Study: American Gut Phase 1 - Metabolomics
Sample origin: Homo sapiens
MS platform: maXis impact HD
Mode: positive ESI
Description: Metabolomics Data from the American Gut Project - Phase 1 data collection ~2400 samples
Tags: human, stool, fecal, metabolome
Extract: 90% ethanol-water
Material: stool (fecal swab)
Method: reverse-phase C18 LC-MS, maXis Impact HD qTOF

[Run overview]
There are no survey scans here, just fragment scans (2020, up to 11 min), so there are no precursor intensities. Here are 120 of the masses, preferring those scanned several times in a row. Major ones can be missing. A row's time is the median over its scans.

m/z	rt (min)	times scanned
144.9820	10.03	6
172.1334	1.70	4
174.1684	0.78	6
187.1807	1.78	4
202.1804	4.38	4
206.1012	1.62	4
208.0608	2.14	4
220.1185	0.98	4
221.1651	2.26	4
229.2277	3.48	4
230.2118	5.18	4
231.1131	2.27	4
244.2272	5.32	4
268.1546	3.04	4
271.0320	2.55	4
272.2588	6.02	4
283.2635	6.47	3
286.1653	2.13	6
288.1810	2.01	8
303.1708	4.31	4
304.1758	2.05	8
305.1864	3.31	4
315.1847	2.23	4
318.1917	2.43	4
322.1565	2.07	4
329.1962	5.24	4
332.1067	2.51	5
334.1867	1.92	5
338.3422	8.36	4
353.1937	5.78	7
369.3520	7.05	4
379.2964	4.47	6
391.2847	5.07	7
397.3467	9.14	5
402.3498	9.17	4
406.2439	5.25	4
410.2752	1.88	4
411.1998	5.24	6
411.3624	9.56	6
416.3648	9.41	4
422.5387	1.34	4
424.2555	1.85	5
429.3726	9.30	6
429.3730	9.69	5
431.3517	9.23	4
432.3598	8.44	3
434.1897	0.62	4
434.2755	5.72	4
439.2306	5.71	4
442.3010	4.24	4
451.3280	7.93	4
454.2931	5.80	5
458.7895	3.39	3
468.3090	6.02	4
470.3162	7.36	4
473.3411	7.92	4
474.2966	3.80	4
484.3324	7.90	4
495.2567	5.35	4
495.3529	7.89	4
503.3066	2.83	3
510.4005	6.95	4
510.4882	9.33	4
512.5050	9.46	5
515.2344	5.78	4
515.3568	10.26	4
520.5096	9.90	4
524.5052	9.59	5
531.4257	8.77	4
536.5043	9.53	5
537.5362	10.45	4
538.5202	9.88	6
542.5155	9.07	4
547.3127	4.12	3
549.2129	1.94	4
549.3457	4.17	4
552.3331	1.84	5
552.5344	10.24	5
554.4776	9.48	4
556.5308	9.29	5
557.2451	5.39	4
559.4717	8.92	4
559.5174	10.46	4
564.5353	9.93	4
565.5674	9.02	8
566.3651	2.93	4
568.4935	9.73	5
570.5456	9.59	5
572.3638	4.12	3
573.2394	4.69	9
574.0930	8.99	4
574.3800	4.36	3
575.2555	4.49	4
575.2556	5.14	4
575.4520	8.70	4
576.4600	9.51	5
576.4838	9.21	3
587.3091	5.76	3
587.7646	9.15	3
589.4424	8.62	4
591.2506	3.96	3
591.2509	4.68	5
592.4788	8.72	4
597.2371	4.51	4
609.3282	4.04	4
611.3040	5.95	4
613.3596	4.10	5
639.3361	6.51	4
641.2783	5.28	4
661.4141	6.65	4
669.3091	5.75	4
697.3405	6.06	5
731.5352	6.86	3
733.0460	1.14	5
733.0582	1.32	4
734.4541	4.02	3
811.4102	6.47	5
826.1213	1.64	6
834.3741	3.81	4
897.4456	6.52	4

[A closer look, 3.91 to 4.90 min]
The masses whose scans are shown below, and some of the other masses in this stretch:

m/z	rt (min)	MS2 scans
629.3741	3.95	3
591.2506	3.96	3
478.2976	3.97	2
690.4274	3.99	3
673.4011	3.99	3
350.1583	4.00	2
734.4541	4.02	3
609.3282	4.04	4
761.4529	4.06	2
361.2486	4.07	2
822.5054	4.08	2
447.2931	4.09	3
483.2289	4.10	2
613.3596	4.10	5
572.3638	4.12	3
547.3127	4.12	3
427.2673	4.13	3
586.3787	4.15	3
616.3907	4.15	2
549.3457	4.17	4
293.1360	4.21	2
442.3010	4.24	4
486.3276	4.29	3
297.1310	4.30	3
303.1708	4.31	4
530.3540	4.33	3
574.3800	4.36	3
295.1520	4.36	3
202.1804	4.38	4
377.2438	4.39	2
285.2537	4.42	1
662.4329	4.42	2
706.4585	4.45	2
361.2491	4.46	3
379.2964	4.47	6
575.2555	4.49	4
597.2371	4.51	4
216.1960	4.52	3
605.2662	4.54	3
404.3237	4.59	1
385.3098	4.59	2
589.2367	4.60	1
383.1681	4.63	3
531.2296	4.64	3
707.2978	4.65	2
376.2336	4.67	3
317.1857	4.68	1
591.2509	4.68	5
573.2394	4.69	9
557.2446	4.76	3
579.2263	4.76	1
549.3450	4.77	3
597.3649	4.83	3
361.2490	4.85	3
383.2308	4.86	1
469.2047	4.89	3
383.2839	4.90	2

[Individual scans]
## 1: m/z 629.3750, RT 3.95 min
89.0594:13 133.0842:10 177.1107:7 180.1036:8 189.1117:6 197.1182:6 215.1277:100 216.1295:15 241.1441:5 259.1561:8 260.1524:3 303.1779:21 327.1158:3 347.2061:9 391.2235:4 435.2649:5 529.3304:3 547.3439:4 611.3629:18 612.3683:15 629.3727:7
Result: Likely formula C29H56O14 ([M+H]+, ion C29H57O14+). This scan alone may not settle the call. Confidence 0.75.
Possible structures for C29H56O14 [M+H]+ (probability):
- 0.35 C#CCOCCOCCOCCOCCOCCOCCOCCOCCOCCOCCOCCOCCOCCO
- 0.65 none of these
Peak formulas, by exact mass:
- 629.3727: precursor
- 611.3629: C29H55O13+ loss of H2O
- 347.2061: C17H31O7+
- 241.1441: C13H21O4+
- 215.1277: C11H19O4+
- 189.1117: C9H17O4+
- 89.0594: C4H9O2+

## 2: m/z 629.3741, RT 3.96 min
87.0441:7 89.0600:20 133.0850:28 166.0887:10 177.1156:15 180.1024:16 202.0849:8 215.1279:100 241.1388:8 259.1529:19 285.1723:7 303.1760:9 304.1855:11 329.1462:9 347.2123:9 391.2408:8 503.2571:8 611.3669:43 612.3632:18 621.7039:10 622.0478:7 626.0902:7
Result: Likely formula C29H56O14 ([M+H]+, ion C29H57O14+). This scan alone may not settle the call. Confidence 0.75.
Possible structures for C29H56O14 [M+H]+ (probability):
- 0.35 C#CCOCCOCCOCCOCCOCCOCCOCCOCCOCCOCCOCCOCCOCCO
- 0.65 none of these
Peak formulas, by exact mass:
- 259.1529: C13H23O5+
- 215.1279: C11H19O4+
- 133.0850: C6H13O3+
- 89.0600: C4H9O2+
- 87.0441: C4H7O2+

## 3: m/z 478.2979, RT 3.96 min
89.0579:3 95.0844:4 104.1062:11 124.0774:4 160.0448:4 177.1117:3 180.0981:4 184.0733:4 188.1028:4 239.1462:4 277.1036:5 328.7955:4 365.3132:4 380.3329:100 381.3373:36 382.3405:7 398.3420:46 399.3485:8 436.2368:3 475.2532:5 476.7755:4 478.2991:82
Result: Best ion formula, uncertain: C27H44NO4S+. This scan alone may not settle the call.

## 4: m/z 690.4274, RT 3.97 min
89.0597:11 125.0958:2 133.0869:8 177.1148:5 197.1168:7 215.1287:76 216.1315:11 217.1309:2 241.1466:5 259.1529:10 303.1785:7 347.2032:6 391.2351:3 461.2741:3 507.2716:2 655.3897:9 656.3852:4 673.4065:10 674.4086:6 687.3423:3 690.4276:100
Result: Best ion formula, uncertain: C31H64NO15+. Another ion of the same compound would help confirm this.

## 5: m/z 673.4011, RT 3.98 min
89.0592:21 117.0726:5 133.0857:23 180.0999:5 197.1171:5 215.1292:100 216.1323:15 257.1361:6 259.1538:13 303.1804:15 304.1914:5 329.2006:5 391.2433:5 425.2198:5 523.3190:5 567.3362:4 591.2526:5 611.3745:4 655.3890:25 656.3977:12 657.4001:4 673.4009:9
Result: Best ion formula, uncertain: C31H61O15+. This scan alone may not settle the call.

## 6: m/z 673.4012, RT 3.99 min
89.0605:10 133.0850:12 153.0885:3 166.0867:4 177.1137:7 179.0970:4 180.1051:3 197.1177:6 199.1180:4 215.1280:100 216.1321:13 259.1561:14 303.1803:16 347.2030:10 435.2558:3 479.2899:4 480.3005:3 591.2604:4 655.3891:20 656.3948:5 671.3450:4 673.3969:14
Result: Best ion formula, uncertain: C31H61O15+. This scan alone may not settle the call. Confidence 0.75.
Peak formulas, by exact mass:
- 673.3969: precursor
- 655.3891: C31H59O14+ loss of H2O
- 303.1803: C15H27O6+
- 215.1280: C11H19O4+
- 197.1177: C11H17O3+
- 133.0850: C6H13O3+
- 89.0605: C4H9O2+

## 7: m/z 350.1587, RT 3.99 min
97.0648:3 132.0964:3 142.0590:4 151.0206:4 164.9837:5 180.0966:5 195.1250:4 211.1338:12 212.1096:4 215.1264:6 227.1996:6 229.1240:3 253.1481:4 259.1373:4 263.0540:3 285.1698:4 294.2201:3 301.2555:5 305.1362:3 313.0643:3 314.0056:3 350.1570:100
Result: Neutral losses: CH3NO to 305.1362. Small ions: 97.0648 C6H9O+.

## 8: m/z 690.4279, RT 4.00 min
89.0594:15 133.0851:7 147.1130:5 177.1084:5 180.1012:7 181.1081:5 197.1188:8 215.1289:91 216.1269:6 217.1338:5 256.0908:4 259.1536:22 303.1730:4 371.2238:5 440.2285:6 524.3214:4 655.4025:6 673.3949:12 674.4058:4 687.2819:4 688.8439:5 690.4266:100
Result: Ion formula C31H64NO15+; adduct and structure open. This scan alone may not settle the call.

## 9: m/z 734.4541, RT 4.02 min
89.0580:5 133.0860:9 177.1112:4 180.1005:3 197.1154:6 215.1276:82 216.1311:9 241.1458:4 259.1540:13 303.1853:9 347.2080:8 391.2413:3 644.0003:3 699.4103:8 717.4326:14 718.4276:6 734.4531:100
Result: Likely formula C33H64O16 ([M+NH4]+, ion C33H68NO16+). This scan alone may not settle the call. Confidence 0.88.
Possible structures for C33H64O16 [M+NH4]+ (probability):
- 0.16 O=C(O)CCCCCCCC(=O)OCCOCCOCCOCCOCCOCCOCCOCCOCCOCCOCCOCCO (in silico)
- 0.84 none of these
Peak formulas, by exact mass:
- 734.4531: precursor
- 259.1540: C13H23O5+
- 215.1276: C11H19O4+
- 177.1112: C8H17O4+
- 133.0860: C6H13O3+

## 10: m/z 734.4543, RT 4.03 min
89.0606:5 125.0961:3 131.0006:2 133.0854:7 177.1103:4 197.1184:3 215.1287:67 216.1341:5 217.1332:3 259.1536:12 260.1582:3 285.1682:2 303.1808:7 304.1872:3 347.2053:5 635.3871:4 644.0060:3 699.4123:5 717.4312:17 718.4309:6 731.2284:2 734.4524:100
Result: Best ion formula, uncertain: C33H68NO16+. This scan alone may not settle the call.

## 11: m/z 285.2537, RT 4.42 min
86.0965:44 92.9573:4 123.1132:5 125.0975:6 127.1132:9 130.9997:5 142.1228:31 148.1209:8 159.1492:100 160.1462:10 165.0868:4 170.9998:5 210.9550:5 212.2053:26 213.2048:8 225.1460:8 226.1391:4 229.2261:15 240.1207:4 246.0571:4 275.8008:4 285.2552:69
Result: Small ions: 159.1492 C8H19N2O+, 142.1228 C8H16NO+, 86.0965 C5H12N+. Candidate ion formulas, none certain: C16H33N2O2+ 0.21.

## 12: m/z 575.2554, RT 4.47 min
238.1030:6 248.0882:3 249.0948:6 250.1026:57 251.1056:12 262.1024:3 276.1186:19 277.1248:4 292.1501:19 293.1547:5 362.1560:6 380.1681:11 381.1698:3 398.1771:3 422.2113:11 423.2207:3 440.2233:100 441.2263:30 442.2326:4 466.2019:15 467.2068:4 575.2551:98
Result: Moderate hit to para-Hydroxyatorvastatin, CC(C)c1c(C(=O)Nc2ccc(O)cc2)c(-c2ccccc2)c(-c2ccc(F)cc2)n1CCC(O)CC(O)CC(=O)O; C33H35FN2O6 as [M+H]+. The formula is firmer than the structure. The isomer ortho-Hydroxyatorvastatin (CC(C)c1c(C(=O)Nc2ccccc2O)c(-c2ccccc2)c(-c2ccc(F)cc2)n1CCC(O)CC(O)CC(=O)O) fits about as well.
Peak formulas, by exact mass:
- 575.2551: precursor
- 440.2233: C26H31FNO4+ loss of C7H5NO2
- 292.1501: C20H19FN+
- 276.1186: C19H15FN+
- 250.1026: C17H13FN+

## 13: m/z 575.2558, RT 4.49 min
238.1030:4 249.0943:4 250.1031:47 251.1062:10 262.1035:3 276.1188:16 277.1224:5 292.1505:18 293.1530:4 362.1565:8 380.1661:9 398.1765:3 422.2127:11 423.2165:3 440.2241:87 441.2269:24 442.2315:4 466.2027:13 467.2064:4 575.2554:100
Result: Ion formula C33H36FN2O6+; adduct and structure open. Confidence 1.00. Likely class: Pyrroles.
Peak formulas, by exact mass:
- 575.2554: precursor
- 466.2027: C27H29FNO5+ loss of C6H7NO
- 422.2127: C26H29FNO3+ loss of C7H7NO3
- 380.1661: C23H23FNO3+ loss of C10H13NO3
- 276.1188: C19H15FN+
- 250.1031: C17H13FN+
- 238.1030: C16H13FN+

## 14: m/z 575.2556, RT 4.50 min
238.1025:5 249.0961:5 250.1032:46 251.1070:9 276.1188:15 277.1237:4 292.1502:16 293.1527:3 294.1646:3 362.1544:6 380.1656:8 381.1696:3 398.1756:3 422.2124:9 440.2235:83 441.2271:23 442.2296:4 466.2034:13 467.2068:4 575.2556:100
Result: para-Hydroxyatorvastatin, CC(C)c1c(C(=O)Nc2ccc(O)cc2)c(-c2ccccc2)c(-c2ccc(F)cc2)n1CCC(O)CC(O)CC(=O)O or a close isomer (C33H35FN2O6, [M+H]+). Confidence 0.98. Likely class: Pyrroles.
Possible structures for C33H35FN2O6 [M+H]+ (probability):
- 0.46 para-Hydroxyatorvastatin, CC(C)c1c(C(=O)Nc2ccc(O)cc2)c(-c2ccccc2)c(-c2ccc(F)cc2)n1CCC(O)CC(O)CC(=O)O
- 0.12 ortho-Hydroxyatorvastatin, CC(C)c1c(C(=O)Nc2ccccc2O)c(-c2ccccc2)c(-c2ccc(F)cc2)n1CCC(O)CC(O)CC(=O)O
- 0.42 none of these
Peak formulas, by exact mass:
- 575.2556: precursor
- 466.2034: C30H27FN2O2+•
- 440.2235: C26H31FNO4+ loss of C7H5NO2
- 422.2124: C26H29FNO3+ loss of C7H7NO3
- 380.1656: C23H23FNO3+ loss of C10H13NO3
- 292.1502: C20H19FN+
- 276.1188: C19H15FN+
- 250.1032: C17H13FN+
- 238.1025: C16H13FN+

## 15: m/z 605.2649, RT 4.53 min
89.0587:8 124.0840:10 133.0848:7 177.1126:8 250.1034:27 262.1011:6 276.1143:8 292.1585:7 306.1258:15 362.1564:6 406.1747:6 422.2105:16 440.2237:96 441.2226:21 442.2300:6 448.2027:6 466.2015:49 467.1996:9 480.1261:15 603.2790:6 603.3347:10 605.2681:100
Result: Best ion formula, uncertain: C34H38FN2O7+. This scan alone may not settle the call. Confidence 0.73.
Possible structures for C34H37FN2O7 [M+H]+ (probability):
- 0.18 COc1cc(O)ccc1NC(=O)c1c(-c2ccccc2)c(-c2ccc(F)cc2)n(CCC(O)CC(O)CC(=O)O)c1C(C)C
- 0.07 CC(C)c1c(C(=O)Nc2ccc(CO)c(O)c2)c(-c2ccccc2)c(-c2ccc(F)cc2)n1CCC(O)CC(O)CC(=O)O (in silico)
- 0.75 none of these
Peak formulas, by exact mass:
- 605.2681: precursor
- 441.2226: C30H30FO2+ loss of C4H8N2O5
- 422.2105: C29H28NO2+ loss of C5H10FNO5
- 306.1258: C17H19FO4+•

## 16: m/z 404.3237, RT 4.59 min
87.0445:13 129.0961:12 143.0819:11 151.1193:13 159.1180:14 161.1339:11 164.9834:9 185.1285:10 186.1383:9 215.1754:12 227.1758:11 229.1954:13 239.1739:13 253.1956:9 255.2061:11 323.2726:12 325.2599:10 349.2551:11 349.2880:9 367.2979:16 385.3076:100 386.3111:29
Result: Best ion formula, uncertain: C26H43O3+. The selected precursor is its M+1 isotope peak.

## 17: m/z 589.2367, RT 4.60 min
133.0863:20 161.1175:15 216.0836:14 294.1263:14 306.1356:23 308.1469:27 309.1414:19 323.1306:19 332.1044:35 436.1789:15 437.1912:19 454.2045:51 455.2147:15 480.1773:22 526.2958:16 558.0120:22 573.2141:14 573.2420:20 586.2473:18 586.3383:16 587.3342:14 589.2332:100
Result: Candidate ion formulas, none certain: C27H38N2NaO11+ 0.12.

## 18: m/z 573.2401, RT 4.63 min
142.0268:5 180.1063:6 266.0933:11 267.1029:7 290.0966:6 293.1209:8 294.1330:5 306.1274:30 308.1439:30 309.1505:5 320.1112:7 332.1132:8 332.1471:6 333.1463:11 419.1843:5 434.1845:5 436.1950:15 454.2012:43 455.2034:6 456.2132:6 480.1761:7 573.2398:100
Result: Likely formula C33H33FN2O6 ([M+H]+, ion C33H34FN2O6+). Confidence 0.94.
Peak formulas, by exact mass:
- 573.2398: precursor
- 436.1950: C29H25FN2O+•
- 434.1845: C22H27FN2O6+•
- 419.1843: C26H27O5+ loss of C7H7FN2O
- 332.1132: C17H18NO6+
- 309.1505: C23H19N+•
- 306.1274: C23H16N+
- 294.1330: C15H20NO5+
- 293.1209: C19H16FNO+•
- 267.1029: C14H16FO4+
- 266.0933: C17H14O3+•
- 180.1063: C10H13FN2+•

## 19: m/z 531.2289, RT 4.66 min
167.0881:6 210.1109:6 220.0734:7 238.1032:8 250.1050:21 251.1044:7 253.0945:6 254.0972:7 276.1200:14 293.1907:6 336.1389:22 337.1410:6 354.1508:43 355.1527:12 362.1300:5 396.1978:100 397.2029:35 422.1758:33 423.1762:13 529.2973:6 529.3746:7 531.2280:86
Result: Best ion formula, uncertain: C31H32FN2O5+.

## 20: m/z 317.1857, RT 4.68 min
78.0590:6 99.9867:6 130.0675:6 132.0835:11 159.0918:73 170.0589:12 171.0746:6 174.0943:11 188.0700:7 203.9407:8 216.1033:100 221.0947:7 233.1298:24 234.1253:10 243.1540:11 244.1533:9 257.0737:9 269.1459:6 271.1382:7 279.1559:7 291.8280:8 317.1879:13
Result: Likely formula C18H24N2O3 ([M+H]+, ion C18H25N2O3+).

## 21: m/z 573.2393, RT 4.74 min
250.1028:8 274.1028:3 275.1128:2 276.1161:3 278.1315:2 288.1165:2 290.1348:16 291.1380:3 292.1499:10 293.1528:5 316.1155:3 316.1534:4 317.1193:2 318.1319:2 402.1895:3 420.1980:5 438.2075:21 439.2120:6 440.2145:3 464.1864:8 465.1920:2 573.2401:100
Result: Likely formula C33H33FN2O6 ([M+H]+, ion C33H34FN2O6+). Confidence 0.94.
Peak formulas, by exact mass:
- 573.2401: precursor
- 438.2075: C26H29FNO4+ loss of C7H5NO2
- 420.1980: C29H25FN2+•
- 402.1895: C22H28NO6+ loss of C11H6FN
- 316.1534: C18H22NO4+
- 292.1499: C20H19FN+
- 278.1315: C16H19FO3+•
- 276.1161: C16H17FO3+•
- 274.1028: C19H13FN+
- 250.1028: C17H13FN+

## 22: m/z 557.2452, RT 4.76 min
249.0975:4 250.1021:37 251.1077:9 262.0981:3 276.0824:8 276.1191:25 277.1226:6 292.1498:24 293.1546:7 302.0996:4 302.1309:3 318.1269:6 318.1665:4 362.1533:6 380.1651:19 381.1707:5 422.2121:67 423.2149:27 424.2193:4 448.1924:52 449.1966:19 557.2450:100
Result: [M+H]+ of C33H33FN2O5; a weak lead is O-Hydroxyatorvastatin lactone, CC(C)c1c(C(=O)Nc2ccccc2O)c(-c2ccccc2)c(-c2ccc(F)cc2)n1CCC1CC(O)CC(=O)O1 or something close to it. Confidence 0.50. Likely class: Pyrroles.
Possible structures for C33H33FN2O5 [M+H]+ (probability):
- 0.18 O-Hydroxyatorvastatin lactone, CC(C)c1c(C(=O)Nc2ccccc2O)c(-c2ccccc2)c(-c2ccc(F)cc2)n1CCC1CC(O)CC(=O)O1
- 0.09 P-Hydroxyatorvastatin lactone, CC(C)c1c(C(=O)Nc2ccc(O)cc2)c(-c2ccccc2)c(-c2ccc(F)cc2)n1CCC1CC(O)CC(=O)O1
- 0.73 none of these
Peak formulas, by exact mass:
- 557.2450: precursor
- 448.1924: C27H27FNO4+ loss of C6H7NO
- 362.1533: C26H20NO+ loss of C7H14FNO4
- 318.1269: C24H16N+
- 292.1498: C20H19FN+
- 276.0824: C18H11FNO+
- 250.1021: C17H13FN+

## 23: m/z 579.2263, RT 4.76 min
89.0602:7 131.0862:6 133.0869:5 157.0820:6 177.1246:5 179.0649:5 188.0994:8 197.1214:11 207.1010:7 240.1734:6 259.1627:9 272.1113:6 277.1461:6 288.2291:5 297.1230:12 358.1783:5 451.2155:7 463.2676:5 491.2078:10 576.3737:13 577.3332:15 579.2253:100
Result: Elutes with scan 22, and together they fit one molecule, C33H33FN2O5, as [M+H]+ there and [M+Na]+ here. That would make the ion C33H33FN2NaO5+.
Peak formulas, by exact mass:
- 579.2253: precursor
- 451.2155: C28H29FN2NaO+ loss of C5H4O4
- 297.1230: C17H17N2O3+
- 207.1010: C12H15O3+
- 197.1214: C11H16FNO+•
- 188.0994: C13H13F+•
- 177.1246: C10H18NaO+

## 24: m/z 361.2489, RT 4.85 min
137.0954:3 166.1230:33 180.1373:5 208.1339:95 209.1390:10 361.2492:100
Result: Likely formula C21H32N2O3 ([M+H]+, ion C21H33N2O3+). Confidence 0.71.
Possible structures for C21H32N2O3 [M+H]+ (probability):
- 0.13 O=C(CN1CC2(CCCCC2)CC1=O)CN1CC2(CCCCC2)CC1=O (in silico)
- 0.87 none of these
Peak formulas, by exact mass:
- 361.2492: precursor
- 208.1339: C12H18NO2+ loss of C9H15NO
- 180.1373: C11H18NO+ loss of C10H15NO2
- 166.1230: C10H16NO+ loss of C11H17NO2

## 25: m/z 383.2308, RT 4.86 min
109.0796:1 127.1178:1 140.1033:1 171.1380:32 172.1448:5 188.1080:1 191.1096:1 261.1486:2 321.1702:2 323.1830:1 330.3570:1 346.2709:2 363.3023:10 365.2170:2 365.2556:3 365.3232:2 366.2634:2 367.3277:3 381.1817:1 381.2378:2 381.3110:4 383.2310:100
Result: Appears at about the same time as scan 24, and the two masses fit one molecule, C21H32N2O3, as [M+H]+ there and [M+Na]+ here. That would make the ion C21H32N2NaO3+.
Peak formulas, by exact mass:
- 383.2310: precursor
- 261.1486: C16H21O3+ loss of C5H11N2Na
- 171.1380: C10H19O2+

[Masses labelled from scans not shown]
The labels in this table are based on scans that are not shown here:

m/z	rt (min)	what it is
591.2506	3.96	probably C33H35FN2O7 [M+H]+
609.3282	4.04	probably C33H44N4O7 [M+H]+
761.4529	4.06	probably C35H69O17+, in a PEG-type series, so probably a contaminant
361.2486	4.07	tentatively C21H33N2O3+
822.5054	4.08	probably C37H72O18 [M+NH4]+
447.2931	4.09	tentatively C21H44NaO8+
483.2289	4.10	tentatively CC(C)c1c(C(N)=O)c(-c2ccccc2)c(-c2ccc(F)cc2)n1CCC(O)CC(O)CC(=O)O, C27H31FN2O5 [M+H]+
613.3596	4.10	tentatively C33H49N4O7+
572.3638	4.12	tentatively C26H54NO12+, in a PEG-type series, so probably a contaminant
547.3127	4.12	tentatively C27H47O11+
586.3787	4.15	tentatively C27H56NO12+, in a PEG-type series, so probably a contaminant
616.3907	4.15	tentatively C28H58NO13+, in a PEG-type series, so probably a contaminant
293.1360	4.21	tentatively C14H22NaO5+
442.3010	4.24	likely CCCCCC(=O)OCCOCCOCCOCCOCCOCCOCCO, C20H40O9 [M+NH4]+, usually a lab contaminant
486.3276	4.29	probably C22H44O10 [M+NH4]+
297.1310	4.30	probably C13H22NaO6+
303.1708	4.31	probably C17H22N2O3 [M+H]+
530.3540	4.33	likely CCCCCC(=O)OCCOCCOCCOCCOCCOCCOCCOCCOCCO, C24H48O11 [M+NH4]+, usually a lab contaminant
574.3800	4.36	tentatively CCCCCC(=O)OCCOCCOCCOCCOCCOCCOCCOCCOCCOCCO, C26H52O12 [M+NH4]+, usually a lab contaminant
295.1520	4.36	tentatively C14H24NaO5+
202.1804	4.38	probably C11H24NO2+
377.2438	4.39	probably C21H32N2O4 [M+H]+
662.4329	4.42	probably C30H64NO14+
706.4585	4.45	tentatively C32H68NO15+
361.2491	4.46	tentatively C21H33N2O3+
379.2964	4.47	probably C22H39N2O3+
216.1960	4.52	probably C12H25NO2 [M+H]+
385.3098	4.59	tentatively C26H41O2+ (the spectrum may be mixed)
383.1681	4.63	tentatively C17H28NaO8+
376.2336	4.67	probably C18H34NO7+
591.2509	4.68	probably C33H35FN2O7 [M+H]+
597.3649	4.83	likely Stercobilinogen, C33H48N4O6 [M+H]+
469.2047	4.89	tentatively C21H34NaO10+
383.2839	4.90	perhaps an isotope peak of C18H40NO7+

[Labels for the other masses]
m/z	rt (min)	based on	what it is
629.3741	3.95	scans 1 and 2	probably C29H56O14 [M+H]+, in a PEG-type series, so probably a contaminant
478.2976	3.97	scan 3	tentatively C27H44NO4S+
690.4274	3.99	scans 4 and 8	tentatively C31H64NO15+
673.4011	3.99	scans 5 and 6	tentatively C31H61O15+, in a PEG-type series, so probably a contaminant
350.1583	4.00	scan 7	no label
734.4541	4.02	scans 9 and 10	probably C33H64O16 [M+NH4]+
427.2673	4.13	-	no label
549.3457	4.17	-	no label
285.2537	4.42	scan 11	no label
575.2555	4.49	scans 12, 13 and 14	para-Hydroxyatorvastatin or an isomer, C33H35FN2O6 [M+H]+
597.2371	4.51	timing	probably [M+Na]+ of the molecule that gives 575.2555 (para-Hydroxyatorvastatin or an isomer)
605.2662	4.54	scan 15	tentatively C34H38FN2O7+
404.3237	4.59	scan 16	perhaps an isotope peak of C26H43O3+
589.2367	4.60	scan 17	no label
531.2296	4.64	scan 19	tentatively C31H32FN2O5+
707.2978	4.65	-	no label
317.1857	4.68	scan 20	probably C18H24N2O3 [M+H]+
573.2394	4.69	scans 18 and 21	probably C33H33FN2O6 [M+H]+
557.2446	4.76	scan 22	tentatively O-Hydroxyatorvastatin lactone or an isomer, C33H33FN2O5 [M+H]+
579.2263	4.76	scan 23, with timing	probably [M+Na]+ of the molecule that gives 557.2446 (tentatively O-Hydroxyatorvastatin lactone or an isomer)
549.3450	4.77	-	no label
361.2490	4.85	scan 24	probably C21H32N2O3 [M+H]+
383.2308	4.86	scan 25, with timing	probably [M+Na]+ of the molecule that gives 361.2490 (C21H32N2O3)

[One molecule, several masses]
- At 4.49 min, 2 masses probably come from one molecule, para-Hydroxyatorvastatin or an isomer (C33H35FN2O6): 575.2555 [M+H]+ and 597.2371 [M+Na]+.
- At 4.76 min, 2 masses probably come from one molecule, tentatively O-Hydroxyatorvastatin lactone or an isomer (C33H33FN2O5): 557.2446 [M+H]+ and 579.2263 [M+Na]+.
- At 4.85 min, 2 masses probably come from one molecule, C21H32N2O3: 361.2490 [M+H]+ and 383.2308 [M+Na]+.